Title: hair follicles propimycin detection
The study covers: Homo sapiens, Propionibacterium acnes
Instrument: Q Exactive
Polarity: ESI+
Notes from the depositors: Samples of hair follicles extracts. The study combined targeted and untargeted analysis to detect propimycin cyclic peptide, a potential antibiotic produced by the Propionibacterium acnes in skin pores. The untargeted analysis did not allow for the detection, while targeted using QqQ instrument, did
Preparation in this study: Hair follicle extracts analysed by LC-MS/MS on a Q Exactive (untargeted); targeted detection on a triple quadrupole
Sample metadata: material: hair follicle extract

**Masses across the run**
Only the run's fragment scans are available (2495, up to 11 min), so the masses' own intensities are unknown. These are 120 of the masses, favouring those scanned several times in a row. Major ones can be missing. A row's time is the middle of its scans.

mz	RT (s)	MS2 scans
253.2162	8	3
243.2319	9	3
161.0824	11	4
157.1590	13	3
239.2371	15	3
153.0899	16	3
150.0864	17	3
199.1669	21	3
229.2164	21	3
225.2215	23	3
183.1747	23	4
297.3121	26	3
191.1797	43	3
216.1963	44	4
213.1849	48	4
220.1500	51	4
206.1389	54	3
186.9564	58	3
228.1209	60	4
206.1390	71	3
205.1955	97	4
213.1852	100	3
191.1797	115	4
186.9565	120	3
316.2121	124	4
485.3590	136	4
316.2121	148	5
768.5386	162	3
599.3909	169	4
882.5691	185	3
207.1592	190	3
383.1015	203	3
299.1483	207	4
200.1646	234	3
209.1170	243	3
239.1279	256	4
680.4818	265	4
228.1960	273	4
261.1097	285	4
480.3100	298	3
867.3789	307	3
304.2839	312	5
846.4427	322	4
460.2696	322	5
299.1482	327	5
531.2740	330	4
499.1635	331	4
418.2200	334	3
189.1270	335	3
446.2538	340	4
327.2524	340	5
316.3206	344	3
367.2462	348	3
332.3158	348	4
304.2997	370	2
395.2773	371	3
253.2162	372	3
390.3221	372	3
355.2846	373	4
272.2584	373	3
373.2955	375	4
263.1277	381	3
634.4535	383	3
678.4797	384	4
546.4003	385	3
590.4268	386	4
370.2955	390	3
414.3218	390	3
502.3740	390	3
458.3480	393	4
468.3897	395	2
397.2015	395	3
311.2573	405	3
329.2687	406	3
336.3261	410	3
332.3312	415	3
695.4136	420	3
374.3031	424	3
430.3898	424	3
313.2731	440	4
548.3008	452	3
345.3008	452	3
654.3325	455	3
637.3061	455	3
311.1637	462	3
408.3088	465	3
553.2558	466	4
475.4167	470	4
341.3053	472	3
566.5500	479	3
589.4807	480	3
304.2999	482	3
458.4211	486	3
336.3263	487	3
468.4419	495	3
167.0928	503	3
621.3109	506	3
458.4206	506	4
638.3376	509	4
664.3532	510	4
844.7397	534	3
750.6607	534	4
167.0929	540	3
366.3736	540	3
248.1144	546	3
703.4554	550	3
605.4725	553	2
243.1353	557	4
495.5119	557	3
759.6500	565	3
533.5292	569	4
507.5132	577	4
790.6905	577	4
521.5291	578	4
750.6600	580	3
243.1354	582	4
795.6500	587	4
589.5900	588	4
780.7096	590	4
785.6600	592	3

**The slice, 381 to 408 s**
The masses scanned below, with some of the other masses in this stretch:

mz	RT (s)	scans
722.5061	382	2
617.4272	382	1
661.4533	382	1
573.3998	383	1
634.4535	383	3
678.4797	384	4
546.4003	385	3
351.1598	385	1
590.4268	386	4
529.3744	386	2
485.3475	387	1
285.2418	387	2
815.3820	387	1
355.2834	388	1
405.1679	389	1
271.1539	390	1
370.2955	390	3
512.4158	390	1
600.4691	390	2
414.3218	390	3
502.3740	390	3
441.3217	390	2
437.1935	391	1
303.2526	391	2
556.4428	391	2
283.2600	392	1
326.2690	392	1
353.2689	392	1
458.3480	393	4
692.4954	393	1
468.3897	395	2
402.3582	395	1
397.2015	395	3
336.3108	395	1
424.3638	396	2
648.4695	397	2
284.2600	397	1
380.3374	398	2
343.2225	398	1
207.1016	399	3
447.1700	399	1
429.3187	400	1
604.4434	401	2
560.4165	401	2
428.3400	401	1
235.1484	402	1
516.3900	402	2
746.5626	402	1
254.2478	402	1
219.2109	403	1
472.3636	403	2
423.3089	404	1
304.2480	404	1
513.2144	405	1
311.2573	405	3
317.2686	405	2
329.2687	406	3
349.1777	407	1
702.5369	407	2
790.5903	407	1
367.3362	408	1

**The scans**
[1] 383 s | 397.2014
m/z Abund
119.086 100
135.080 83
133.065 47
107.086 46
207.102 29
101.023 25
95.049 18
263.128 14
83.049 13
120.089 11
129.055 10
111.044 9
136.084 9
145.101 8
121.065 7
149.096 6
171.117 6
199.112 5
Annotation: C24H29O5+; most likely C24H28O5 as [M+H]+. No structure assigned. (p = 0.73).
Fragment ions:
- 83.049 C5H7O+
- 95.049 C6H7O+
- 101.023 C4H5O3+
- 107.086 C8H11+
- 111.044 C6H7O2+
- 119.086 C9H11+
- 121.065 C8H9O+
- 129.055 C6H9O3+
- 133.065 C9H9O+
- 135.080 C9H11O+
- 145.101 C11H13+
- 149.096 C10H13O+
- 171.117 C13H15+
- 199.112 C14H15O+ (loss of C10H14O4)
- 207.102 C12H15O3+ (loss of C12H14O2)
- 263.128 C15H19O4+ (loss of C9H10O)

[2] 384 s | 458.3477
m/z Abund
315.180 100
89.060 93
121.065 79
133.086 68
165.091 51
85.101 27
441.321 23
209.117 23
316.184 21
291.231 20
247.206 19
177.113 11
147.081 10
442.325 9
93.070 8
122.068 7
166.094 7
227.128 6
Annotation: C25H48NO6+; most likely C25H44O6 as [M+NH4]+. No structure assigned. (p = 0.99). Class: Benzene and substituted derivatives.
Fragment ions:
- 85.101 C6H13+
- 93.070 C7H9+
- 121.065 C8H9O+
- 147.081 C10H11O+
- 165.091 C10H13O2+
- 209.117 C12H17O3+
- 227.128 C12H19O4+
- 247.206 C17H27O+
- 315.180 C16H27O6+ (loss of C9H21N)
- 441.321 C25H45O6+ (loss of NH3)
Chance of each structure for C25H44O6 [M+NH4]+:
- CCCCCCC(C)(C)c1ccc(OCCOCCOCCOCCOCCO)cc1: 0.28
- CCCCCCCCCc1ccc(OCCOCCOCCOCCOCCO)cc1: 0.14
- something else: 0.58

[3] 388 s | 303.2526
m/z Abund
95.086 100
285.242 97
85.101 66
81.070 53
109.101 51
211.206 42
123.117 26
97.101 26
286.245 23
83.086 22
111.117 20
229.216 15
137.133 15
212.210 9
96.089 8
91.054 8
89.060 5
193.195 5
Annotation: Tentative: MG 14:0 (C17H34O4, [M+H]+). Branching and the place of the chain on the backbone are not determined. Class: monoacylglycerol.
Fragment ions:
- 81.070 C6H9+
- 83.086 C6H11+
- 85.101 C6H13+
- 95.086 C7H11+
- 97.101 C7H13+
- 109.101 C8H13+
- 111.117 C8H15+ (loss of C9H20O4)
- 137.133 C10H17+
- 193.195 C14H25+
- 211.206 C14H27O+ (loss of C3H8O3)
- 229.216 C14H29O2+ (loss of C3H6O2)
- 285.242 C17H33O3+ (loss of H2O)

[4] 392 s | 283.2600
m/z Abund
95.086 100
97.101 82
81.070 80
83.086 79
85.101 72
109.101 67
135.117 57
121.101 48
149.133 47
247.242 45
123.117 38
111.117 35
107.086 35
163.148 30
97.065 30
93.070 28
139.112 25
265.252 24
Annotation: Low-mass fragments fit 83.086 C6H11+, 81.070 C6H9+. Formula: undetermined. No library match.

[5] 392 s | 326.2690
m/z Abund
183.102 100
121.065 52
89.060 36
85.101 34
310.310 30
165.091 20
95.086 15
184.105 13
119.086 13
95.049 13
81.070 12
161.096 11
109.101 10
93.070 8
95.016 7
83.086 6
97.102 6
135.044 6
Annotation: Composition C19H36NO3+; not identified further. Another ion of the same compound would help confirm this. (p = 0.93).
Fragment ions:
- 81.070 C6H9+
- 83.086 C6H11+
- 85.101 C6H13+
- 93.070 C7H9+
- 95.049 C6H7O+
- 95.086 C7H11+
- 109.101 C8H13+
- 119.086 C9H11+
- 121.065 C8H9O+
- 135.044 C8H7O2+
- 161.096 C11H13O+
- 165.091 C10H13O2+
- 183.102 C10H15O3+ (loss of C9H21N)

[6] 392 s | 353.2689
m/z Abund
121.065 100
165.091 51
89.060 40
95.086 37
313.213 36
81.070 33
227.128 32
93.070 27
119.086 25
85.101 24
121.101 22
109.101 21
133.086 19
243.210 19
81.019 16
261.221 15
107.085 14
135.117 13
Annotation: C21H37O4+; most likely C21H36O4 as [M+H]+. No structure assigned. (p = 0.97).
Fragment ions:
- 81.070 C6H9+
- 85.101 C6H13+
- 93.070 C7H9+
- 95.086 C7H11+
- 107.085 C8H11+
- 109.101 C8H13+
- 119.086 C9H11+
- 121.065 C8H9O+
- 165.091 C10H13O2+ (loss of C11H24O2)
- 227.128 C12H19O4+ (loss of C9H18)
- 243.210 C18H27+
- 261.221 C18H29O+ (loss of C3H8O3)
Chance of each structure for C21H36O4 [M+H]+:
- 2-[2-[2-(4-nonylphenoxy)ethoxy]ethoxy]ethanol, CCCCCCCCCc1ccc(OCCOCCOCCO)cc1: 0.20
- something else: 0.80

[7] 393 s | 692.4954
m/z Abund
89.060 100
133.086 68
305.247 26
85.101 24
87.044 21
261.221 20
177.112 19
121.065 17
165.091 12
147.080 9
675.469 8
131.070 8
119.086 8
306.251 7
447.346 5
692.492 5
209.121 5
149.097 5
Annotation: Level 3: related to the [M+NH4]+ ion of Nonoxynol-9, CCCCCCCCCc1ccc(OCCOCCOCCOCCOCCOCCOCCOCCOCCO)cc1, with +C3H6O (+58.0419 Da). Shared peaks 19, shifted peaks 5. Formula C36H66O11, [M+NH4]+. The link is tentative.
Fragment ions:
- 85.101 C6H13+
- 87.044 C4H7O2+
- 89.060 C4H9O2+
- 119.086 C9H11+
- 121.065 C8H9O+
- 131.070 C6H11O3+
- 133.086 C6H13O3+
- 147.080 C10H11O+
- 149.097 C10H13O+
- 165.091 C10H13O2+
- 177.112 C8H17O4+
- 305.247 C20H33O2+
- 675.469 C36H67O11+ (loss of NH3)
- 692.492 C36H70NO11+ (precursor)

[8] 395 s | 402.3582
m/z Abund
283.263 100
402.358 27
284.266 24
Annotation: Likely 2-hexadecanoyloxyethyl-bis(2-hydroxyethyl)-methylazanium, CCCCCCCCCCCCCCCC(=O)OCC[N+](C)(CCO)CCO or a close isomer (C23H48NO4, [M]+). (p = 0.70).
Fragment ions:
- 283.263 C18H35O2+ (loss of C5H13NO2)
- 402.358 C23H48NO4+ (precursor)

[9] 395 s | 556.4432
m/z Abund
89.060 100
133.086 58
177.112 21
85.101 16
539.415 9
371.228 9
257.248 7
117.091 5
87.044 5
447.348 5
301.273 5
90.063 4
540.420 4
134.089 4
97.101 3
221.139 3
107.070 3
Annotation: Tentatively Octaethylene glycol monododecyl ether, CCCCCCCCCCCCOCCOCCOCCOCCOCCOCCOCCOCCO or a related isomer (C28H58O9, [M+NH4]+). (p = 0.53). Class: Organooxygen compounds.
Fragment ions:
- 85.101 C6H13+
- 87.044 C4H7O2+
- 89.060 C4H9O2+
- 117.091 C6H13O2+
- 133.086 C6H13O3+
- 177.112 C8H17O4+
- 257.248 C16H33O2+
- 301.273 C18H37O3+
- 371.228 C16H35O9+ (loss of C12H27N)
- 539.415 C28H59O9+ (loss of NH3)
Chance of each structure for C28H58O9 [M+NH4]+:
- Octaethylene glycol monododecyl ether, CCCCCCCCCCCCOCCOCCOCCOCCOCCOCCOCCOCCO: 0.35
- something else: 0.65

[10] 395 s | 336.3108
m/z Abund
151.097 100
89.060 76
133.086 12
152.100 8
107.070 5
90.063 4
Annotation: Likely Triethylene Glycol Monododecyl Ether, CCCCCCCCCCCCOCCOCCOCCO or a close isomer (C18H38O4, [M+NH4]+). (p = 0.78). Class: Organooxygen compounds.
Fragment ions:
- 107.070 C4H11O3+
- 151.097 C6H15O4+ (loss of C12H27N)

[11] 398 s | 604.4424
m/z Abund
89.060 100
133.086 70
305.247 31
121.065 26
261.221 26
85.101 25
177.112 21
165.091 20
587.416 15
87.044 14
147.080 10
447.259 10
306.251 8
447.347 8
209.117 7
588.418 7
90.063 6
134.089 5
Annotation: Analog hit: Nonoxynol-9 | CCCCCCCCCc1ccc(OCCOCCOCCOCCOCCOCCOCCOCCOCCO)cc1 | [M+NH4]+ | delta -30.0106 | -CH2O. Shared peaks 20, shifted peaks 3. Formula C32H58O9, [M+NH4]+. The link is tentative.
Fragment ions:
- 85.101 C6H13+
- 87.044 C4H7O2+
- 121.065 C8H9O+
- 147.080 C10H11O+
- 165.091 C10H13O2+
- 209.117 C12H17O3+
- 261.221 C18H29O+
- 305.247 C20H33O2+
- 587.416 C32H59O9+ (loss of NH3)

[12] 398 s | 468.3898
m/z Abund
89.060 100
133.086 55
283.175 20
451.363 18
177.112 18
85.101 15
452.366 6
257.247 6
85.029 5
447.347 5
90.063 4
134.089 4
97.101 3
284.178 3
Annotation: C24H54NO7+; most likely C24H50O7 as [M+NH4]+. No structure assigned. (p = 0.81). Class: Organooxygen compounds.
Fragment ions:
- 85.029 C4H5O2+
- 85.101 C6H13+
- 257.247 C16H33O2+
- 283.175 C12H27O7+ (loss of C12H27N)
- 451.363 C24H51O7+ (loss of NH3)
Chance of each structure for C24H50O7 [M+NH4]+:
- Hexaethylene glycol monododecyl ether, CCCCCCCCCCCCOCCOCCOCCOCCOCCOCCO: 0.35
- CCCCCCCCCCC(C)OCCOCCOCCOCCOCCOCCO (in silico): 0.05
- something else: 0.60

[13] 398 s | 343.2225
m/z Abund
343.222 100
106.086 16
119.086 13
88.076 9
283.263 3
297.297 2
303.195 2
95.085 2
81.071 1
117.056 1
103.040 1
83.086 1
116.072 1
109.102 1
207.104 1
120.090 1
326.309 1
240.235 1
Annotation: Low-mass fragments fit 119.086 C9H11+, 106.086 C4H12NO2+, 95.085 C7H11+, 88.076 C4H10NO+, 83.086 C6H11+. Formula candidates: C17H31N2O5+, score 0.30. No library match.

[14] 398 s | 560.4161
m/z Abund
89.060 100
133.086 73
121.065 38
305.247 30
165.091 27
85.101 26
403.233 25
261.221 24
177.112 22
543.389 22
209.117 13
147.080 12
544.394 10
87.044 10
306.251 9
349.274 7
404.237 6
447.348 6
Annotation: C30H58NO8+; most likely C30H54O8 as [M+NH4]+. No structure assigned. (p = 0.99).
Fragment ions:
- 85.101 C6H13+
- 87.044 C4H7O2+
- 121.065 C8H9O+
- 147.080 C10H11O+
- 165.091 C10H13O2+
- 209.117 C12H17O3+
- 261.221 C18H29O+
- 305.247 C20H33O2+
- 403.233 C20H35O8+ (loss of C10H23N)
- 447.348 C28H47O4+
- 543.389 C30H55O8+ (loss of NH3)

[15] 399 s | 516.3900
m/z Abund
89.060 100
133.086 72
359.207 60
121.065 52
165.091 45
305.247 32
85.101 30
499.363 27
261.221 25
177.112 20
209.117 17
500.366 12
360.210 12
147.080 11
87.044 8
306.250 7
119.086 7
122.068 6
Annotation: Tentatively CCCCCCCCCCc1ccc(OCCOCCOCCOCCOCCOCCO)cc1 or a related isomer (C28H50O7, [M+NH4]+). (p = 0.52). Class: Benzene and substituted derivatives.
Fragment ions:
- 85.101 C6H13+
- 87.044 C4H7O2+
- 119.086 C9H11+
- 121.065 C8H9O+
- 147.080 C10H11O+
- 165.091 C10H13O2+
- 209.117 C12H17O3+
- 261.221 C18H29O+
- 359.207 C18H31O7+ (loss of C10H23N)
- 499.363 C28H51O7+ (loss of NH3)
Chance of each structure for C28H50O7 [M+NH4]+:
- CCCCCCCCCCc1ccc(OCCOCCOCCOCCOCCOCCO)cc1: 0.30
- CCCCCCCC(C)(C)c1ccc(OCCOCCOCCOCCOCCOCCO)cc1 (in silico): 0.03
- something else: 0.67

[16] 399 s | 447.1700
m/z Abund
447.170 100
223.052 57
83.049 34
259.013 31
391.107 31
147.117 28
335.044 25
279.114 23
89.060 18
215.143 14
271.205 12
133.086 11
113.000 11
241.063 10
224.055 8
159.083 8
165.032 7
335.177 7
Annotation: Ion formula probably C20H33O7P2+. (p = 0.52).
Fragment ions:
- 83.049 C5H7O+
- 89.060 C4H9O2+
- 113.000 CH6O4P+
- 133.086 C6H13O3+
- 147.117 C11H15+
- 165.032 C5H10O4P+
- 215.143 C15H19O+
- 223.052 C11H12O3P+
- 241.063 C11H14O4P+
- 259.013 C6H13O7P2+ (loss of C14H20)
- 271.205 C19H27O+ (loss of CH6O6P2)
- 279.114 C15H20O3P+ (loss of C5H13O4P)
- 335.044 C12H17O7P2+ (loss of C8H16)
- 335.177 C19H28O3P+ (loss of CH5O4P)
- 391.107 C16H25O7P2+ (loss of C4H8)
- 447.170 C20H33O7P2+ (precursor)

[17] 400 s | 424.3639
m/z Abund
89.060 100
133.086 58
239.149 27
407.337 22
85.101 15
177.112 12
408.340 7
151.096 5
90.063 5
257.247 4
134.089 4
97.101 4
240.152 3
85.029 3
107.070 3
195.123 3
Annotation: Tentatively Laureth-5, CCCCCCCCCCCCOCCOCCOCCOCCOCCO or a related isomer (C22H46O6, [M+NH4]+). (p = 0.63). Class: Organooxygen compounds.
Fragment ions:
- 85.101 C6H13+
- 151.096 C6H15O4+
- 239.149 C10H23O6+ (loss of C12H27N)
- 407.337 C22H47O6+ (loss of NH3)

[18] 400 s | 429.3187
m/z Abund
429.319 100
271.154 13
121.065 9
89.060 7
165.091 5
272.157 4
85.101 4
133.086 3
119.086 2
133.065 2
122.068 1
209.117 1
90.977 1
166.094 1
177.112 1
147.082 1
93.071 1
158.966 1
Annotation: Appears at about the same time as scan 17, and together they fit one molecule, C22H46O6, as [M+NH4]+ there and [M+Na]+ here. The ion is then C22H46NaO6+.
Fragment ions:
- 85.101 C6H13+
- 93.071 C7H9+
- 119.086 C9H11+
- 121.065 C8H9O+
- 133.065 C9H9O+
- 165.091 C10H13O2+
- 429.319 C22H46NaO6+ (precursor)

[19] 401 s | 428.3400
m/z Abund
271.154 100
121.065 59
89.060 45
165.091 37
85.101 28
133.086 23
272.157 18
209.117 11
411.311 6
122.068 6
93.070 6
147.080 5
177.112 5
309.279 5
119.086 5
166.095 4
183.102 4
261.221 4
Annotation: C24H46NO5+; most likely C24H42O5 as [M+NH4]+. No structure assigned. (p = 0.97).
Fragment ions:
- 85.101 C6H13+
- 93.070 C7H9+
- 119.086 C9H11+
- 121.065 C8H9O+
- 147.080 C10H11O+
- 165.091 C10H13O2+
- 183.102 C10H15O3+
- 209.117 C12H17O3+
- 271.154 C14H23O5+ (loss of C10H23N)
- 309.279 C20H37O2+ (loss of C4H9NO3)
- 411.311 C24H43O5+ (loss of NH3)

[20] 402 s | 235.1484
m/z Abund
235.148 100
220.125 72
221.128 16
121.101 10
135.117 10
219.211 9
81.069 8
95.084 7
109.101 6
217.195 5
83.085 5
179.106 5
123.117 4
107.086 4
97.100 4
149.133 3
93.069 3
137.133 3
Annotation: Ion formula probably C18H19+. (p = 0.89).
Fragment ions:
- 107.086 C8H11+ (loss of C10H8)
- 109.101 C8H13+ (loss of C10H6)
- 220.125 C17H16+•
- 235.148 C18H19+ (precursor)

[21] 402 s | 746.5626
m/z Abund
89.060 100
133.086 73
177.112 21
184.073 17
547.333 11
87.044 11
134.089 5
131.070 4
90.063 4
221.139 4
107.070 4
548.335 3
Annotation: Ion formula probably C37H80NO13+. (p = 0.66). Class: Organooxygen compounds.
Fragment ions:
- 87.044 C4H7O2+
- 89.060 C4H9O2+
- 131.070 C6H11O3+
- 133.086 C6H13O3+
- 177.112 C8H17O4+
- 547.333 C24H51O13+ (loss of C13H29N)
Chance of each structure for C37H76O13 [M+NH4]+:
- CCCCCCCCCCCCCOCCOCCOCCOCCOCCOCCOCCOCCOCCOCCOCCOCCO: 0.16
- CCCCCCCCCCCC(C)OCCOCCOCCOCCOCCOCCOCCOCCOCCOCCOCCOCCO (in silico): 0.06
- something else: 0.78

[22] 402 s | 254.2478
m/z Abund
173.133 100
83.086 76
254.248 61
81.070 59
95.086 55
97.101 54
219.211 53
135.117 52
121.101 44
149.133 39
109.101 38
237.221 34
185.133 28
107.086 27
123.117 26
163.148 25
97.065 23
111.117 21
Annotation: Ion formula probably C16H32NO+. (p = 0.80).
Fragment ions:
- 81.070 C6H9+ (loss of C10H23NO)
- 83.086 C6H11+ (loss of C10H21NO)
- 95.086 C7H11+ (loss of C9H21NO)
- 97.065 C6H9O+ (loss of C10H23N)
- 97.101 C7H13+ (loss of C9H19NO)
- 107.086 C8H11+
- 109.101 C8H13+ (loss of C8H19NO)
- 111.117 C8H15+ (loss of C8H17NO)
- 219.211 C16H27+ (loss of H2O + NH3)
- 237.221 C16H29O+ (loss of NH3)
- 254.248 C16H32NO+ (precursor)

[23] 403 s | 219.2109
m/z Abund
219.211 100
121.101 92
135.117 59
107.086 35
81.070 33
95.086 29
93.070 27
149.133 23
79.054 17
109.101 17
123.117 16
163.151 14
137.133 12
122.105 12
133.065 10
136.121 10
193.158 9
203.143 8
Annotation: Composition C16H27+; not identified further. May be an in-source fragment. (p = 1.00).
Fragment ions:
- 79.054 C6H7+ (loss of C10H20)
- 81.070 C6H9+ (loss of C10H18)
- 93.070 C7H9+ (loss of C9H18)
- 95.086 C7H11+ (loss of C9H16)
- 107.086 C8H11+ (loss of C8H16)
- 109.101 C8H13+ (loss of C8H14)
- 137.133 C10H17+ (loss of C6H10)
- 149.133 C11H17+ (loss of C5H10)
- 219.211 C16H27+ (precursor)

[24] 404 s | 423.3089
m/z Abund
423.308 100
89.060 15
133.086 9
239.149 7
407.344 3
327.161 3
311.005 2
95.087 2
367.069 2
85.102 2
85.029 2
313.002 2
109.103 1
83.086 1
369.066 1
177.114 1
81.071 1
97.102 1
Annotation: Low-mass fragments fit 97.102 C7H13+, 89.060 C4H9O2+, 85.102 C6H13+, 85.029 C4H5O2+, 83.086 C6H11+, 81.071 C6H9+. Possible markers: 89.060 (polyethylene glycol unit). Formula: undetermined. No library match.

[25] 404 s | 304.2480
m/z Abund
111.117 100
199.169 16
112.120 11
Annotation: Likely 2,2,4-Trimethyl-1,3-pentadienol diisobutyrate, CC(C)C(=O)OCC(C)(C)C(OC(=O)C(C)C)C(C)C (C16H30O4, [M+NH4]+). (p = 0.84). Class: Carboxylic acids and derivatives.
Fragment ions:
- 111.117 C8H15+ (loss of C8H19NO4)
- 199.169 C12H23O2+ (loss of C4H11NO2)
Chance of each structure for C16H30O4 [M+NH4]+:
- 2,2,4-Trimethyl-1,3-pentadienol diisobutyrate, CC(C)C(=O)OCC(C)(C)C(OC(=O)C(C)C)C(C)C: 0.84
- (3-butanoyloxy-2,2,4-trimethylpentyl) butanoate, CCCC(=O)OCC(C)(C)C(OC(=O)CCC)C(C)C: 0.04
- something else: 0.12

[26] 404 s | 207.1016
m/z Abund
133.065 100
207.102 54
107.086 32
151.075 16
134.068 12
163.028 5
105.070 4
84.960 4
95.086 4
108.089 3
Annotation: Composition C12H15O3+; not identified further. (p = 1.00).
Fragment ions:
- 105.070 C8H9+ (loss of C4H6O3)
- 107.086 C8H11+ (loss of C4H4O3)
- 133.065 C9H9O+ (loss of C3H6O2)
- 151.075 C9H11O2+ (loss of C3H4O)
- 207.102 C12H15O3+ (precursor)

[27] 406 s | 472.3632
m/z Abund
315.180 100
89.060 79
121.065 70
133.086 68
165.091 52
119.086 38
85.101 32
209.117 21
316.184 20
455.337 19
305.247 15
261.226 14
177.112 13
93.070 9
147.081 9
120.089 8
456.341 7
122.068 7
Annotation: C26H50NO6+; most likely C26H46O6 as [M+NH4]+. No structure assigned. (p = 0.96). Class: Benzene and substituted derivatives.
Fragment ions:
- 85.101 C6H13+
- 93.070 C7H9+
- 119.086 C9H11+
- 121.065 C8H9O+
- 147.081 C10H11O+
- 165.091 C10H13O2+
- 209.117 C12H17O3+
- 315.180 C16H27O6+ (loss of C10H23N)
- 455.337 C26H47O6+ (loss of NH3)
Chance of each structure for C26H46O6 [M+NH4]+:
- CCCCCCCC(C)(C)c1ccc(OCCOCCOCCOCCOCCO)cc1 (in silico): 0.07
- CCCCCCCCCCc1ccc(OCCOCCOCCOCCOCCO)cc1 (in silico): 0.06
- something else: 0.87

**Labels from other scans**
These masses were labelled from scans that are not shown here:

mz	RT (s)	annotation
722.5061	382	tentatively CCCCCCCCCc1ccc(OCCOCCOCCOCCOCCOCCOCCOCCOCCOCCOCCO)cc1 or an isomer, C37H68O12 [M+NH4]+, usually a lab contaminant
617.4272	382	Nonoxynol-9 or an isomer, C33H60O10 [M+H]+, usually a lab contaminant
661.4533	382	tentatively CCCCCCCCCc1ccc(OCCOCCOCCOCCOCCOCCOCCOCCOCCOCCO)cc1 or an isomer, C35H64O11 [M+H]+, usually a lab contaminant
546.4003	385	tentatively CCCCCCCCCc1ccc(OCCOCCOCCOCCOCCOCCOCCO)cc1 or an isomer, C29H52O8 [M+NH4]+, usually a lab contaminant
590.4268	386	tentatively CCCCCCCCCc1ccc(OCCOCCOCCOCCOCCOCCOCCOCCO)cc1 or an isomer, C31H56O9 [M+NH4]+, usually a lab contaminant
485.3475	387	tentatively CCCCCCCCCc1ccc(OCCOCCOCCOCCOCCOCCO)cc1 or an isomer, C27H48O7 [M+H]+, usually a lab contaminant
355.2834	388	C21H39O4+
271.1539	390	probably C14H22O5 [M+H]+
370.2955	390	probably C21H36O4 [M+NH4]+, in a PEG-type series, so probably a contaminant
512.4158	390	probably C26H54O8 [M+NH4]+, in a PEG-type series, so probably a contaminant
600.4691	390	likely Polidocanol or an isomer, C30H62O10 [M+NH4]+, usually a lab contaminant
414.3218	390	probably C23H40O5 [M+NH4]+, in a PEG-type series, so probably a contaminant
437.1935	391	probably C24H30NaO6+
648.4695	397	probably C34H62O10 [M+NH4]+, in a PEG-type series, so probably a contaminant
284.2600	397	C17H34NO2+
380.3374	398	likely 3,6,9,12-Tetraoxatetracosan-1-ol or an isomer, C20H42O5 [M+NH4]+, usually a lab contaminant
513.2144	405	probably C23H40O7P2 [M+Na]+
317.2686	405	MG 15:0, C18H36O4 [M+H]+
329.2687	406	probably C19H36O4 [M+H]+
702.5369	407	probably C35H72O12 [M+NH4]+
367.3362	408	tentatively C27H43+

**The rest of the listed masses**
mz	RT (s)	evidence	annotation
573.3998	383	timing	probably [M+H]+ of the molecule that gives 590.4268 (tentatively CCCCCCCCCc1ccc(OCCOCCOCCOCCOCCOCCOCCOCCO)cc1 or an isomer), usually a lab contaminant
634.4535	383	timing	probably [M+NH4]+ of the molecule that gives 617.4272 (Nonoxynol-9 or an isomer), usually a lab contaminant
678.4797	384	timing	probably [M+NH4]+ of the molecule that gives 661.4533 (C35H64O11), usually a lab contaminant
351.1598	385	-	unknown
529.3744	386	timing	probably [M+H]+ of the molecule that gives 546.4003 (tentatively CCCCCCCCCc1ccc(OCCOCCOCCOCCOCCOCCOCCO)cc1 or an isomer), usually a lab contaminant
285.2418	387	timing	probably [M+H-H2O]+ of the molecule that gives 303.2526 (tentatively MG 14:0 or an isomer)
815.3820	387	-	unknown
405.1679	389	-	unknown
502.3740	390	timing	probably [M+NH4]+ of the molecule that gives 485.3475 (tentatively CCCCCCCCCc1ccc(OCCOCCOCCOCCOCCOCCO)cc1 or an isomer), usually a lab contaminant
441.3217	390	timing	probably [M+H]+ of the molecule that gives 458.3480 (C25H44O6), in a PEG-type series, so probably a contaminant
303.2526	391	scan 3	tentatively MG 14:0 or an isomer, C17H34O4 [M+H]+
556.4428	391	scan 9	tentatively Octaethylene glycol monododecyl ether or an isomer, C28H58O9 [M+NH4]+, usually a lab contaminant
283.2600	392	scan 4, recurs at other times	unknown (perhaps background, or a peak's tail)
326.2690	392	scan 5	probably C19H36NO3+, in a PEG-type series, so probably a contaminant
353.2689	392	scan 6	probably C21H36O4 [M+H]+, in a PEG-type series, so probably a contaminant
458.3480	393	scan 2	probably C25H44O6 [M+NH4]+, in a PEG-type series, so probably a contaminant
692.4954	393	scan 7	probably C36H66O11 [M+NH4]+, in a PEG-type series, so probably a contaminant
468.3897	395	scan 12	probably C24H50O7 [M+NH4]+, in a PEG-type series, so probably a contaminant
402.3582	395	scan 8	likely 2-hexadecanoyloxyethyl-bis(2-hydroxyethyl)-methylazanium or an isomer, C23H48NO4 [M]+, usually a lab contaminant
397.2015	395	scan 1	probably C24H28O5 [M+H]+
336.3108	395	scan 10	likely Triethylene Glycol Monododecyl Ether or an isomer, C18H38O4 [M+NH4]+, usually a lab contaminant
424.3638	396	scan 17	tentatively Laureth-5 or an isomer, C22H46O6 [M+NH4]+, usually a lab contaminant
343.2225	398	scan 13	unknown
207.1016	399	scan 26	C12H15O3+
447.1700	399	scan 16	tentatively C20H33O7P2+
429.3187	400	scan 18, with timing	probably [M+Na]+ of the molecule that gives 424.3638 (tentatively Laureth-5 or an isomer), usually a lab contaminant
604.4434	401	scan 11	probably C32H58O9 [M+NH4]+, in a PEG-type series, so probably a contaminant
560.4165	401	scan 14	probably C30H54O8 [M+NH4]+, in a PEG-type series, so probably a contaminant
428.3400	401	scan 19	probably C24H42O5 [M+NH4]+
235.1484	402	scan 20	tentatively C18H19+
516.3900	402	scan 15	tentatively CCCCCCCCCCc1ccc(OCCOCCOCCOCCOCCOCCO)cc1 or an isomer, C28H50O7 [M+NH4]+, usually a lab contaminant
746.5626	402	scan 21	tentatively C37H80NO13+
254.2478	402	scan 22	tentatively C16H32NO+
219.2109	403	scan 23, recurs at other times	C16H27+ (perhaps background, or a peak's tail)
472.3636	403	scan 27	probably C26H46O6 [M+NH4]+, in a PEG-type series, so probably a contaminant
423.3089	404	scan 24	unknown
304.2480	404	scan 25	likely 2,2,4-Trimethyl-1,3-pentadienol diisobutyrate, C16H30O4 [M+NH4]+, usually a lab contaminant
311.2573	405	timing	probably [M+H-H2O]+ of the molecule that gives 329.2687 (C19H36O4)
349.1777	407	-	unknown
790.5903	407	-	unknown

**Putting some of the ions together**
- At 382 s, 2 masses probably come from one molecule, Nonoxynol-9 or an isomer (C33H60O10), usually a lab contaminant: 617.4272 [M+H]+ and 634.4535 [M+NH4]+.
- At 382 s, 2 masses probably come from one molecule, tentatively CCCCCCCCCc1ccc(OCCOCCOCCOCCOCCOCCOCCOCCOCCOCCO)cc1 or an isomer (C35H64O11), usually a lab contaminant: 661.4533 [M+H]+ and 678.4797 [M+NH4]+.
- At 385 s, 2 masses probably come from one molecule, tentatively CCCCCCCCCc1ccc(OCCOCCOCCOCCOCCOCCOCCO)cc1 or an isomer (C29H52O8), usually a lab contaminant: 546.4003 [M+NH4]+ and 529.3744 [M+H]+.
- At 386 s, 2 masses probably come from one molecule, tentatively CCCCCCCCCc1ccc(OCCOCCOCCOCCOCCOCCOCCOCCO)cc1 or an isomer (C31H56O9), usually a lab contaminant: 590.4268 [M+NH4]+ and 573.3998 [M+H]+.
- At 387 s, 2 masses probably come from one molecule, tentatively CCCCCCCCCc1ccc(OCCOCCOCCOCCOCCOCCO)cc1 or an isomer (C27H48O7), usually a lab contaminant: 485.3475 [M+H]+ and 502.3740 [M+NH4]+.
- At 391 s, 2 masses probably come from one molecule, tentatively MG 14:0 or an isomer (C17H34O4): 303.2526 [M+H]+ and 285.2418 [M+H-H2O]+.
- At 393 s, 2 masses probably come from one molecule, C25H44O6, in a PEG-type series, so probably a contaminant: 458.3480 [M+NH4]+ and 441.3217 [M+H]+.
- At 396 s, 2 masses probably come from one molecule, tentatively Laureth-5 or an isomer (C22H46O6), usually a lab contaminant: 424.3638 [M+NH4]+ and 429.3187 [M+Na]+.
- At 406 s, 2 masses probably come from one molecule, C19H36O4: 329.2687 [M+H]+ and 311.2573 [M+H-H2O]+.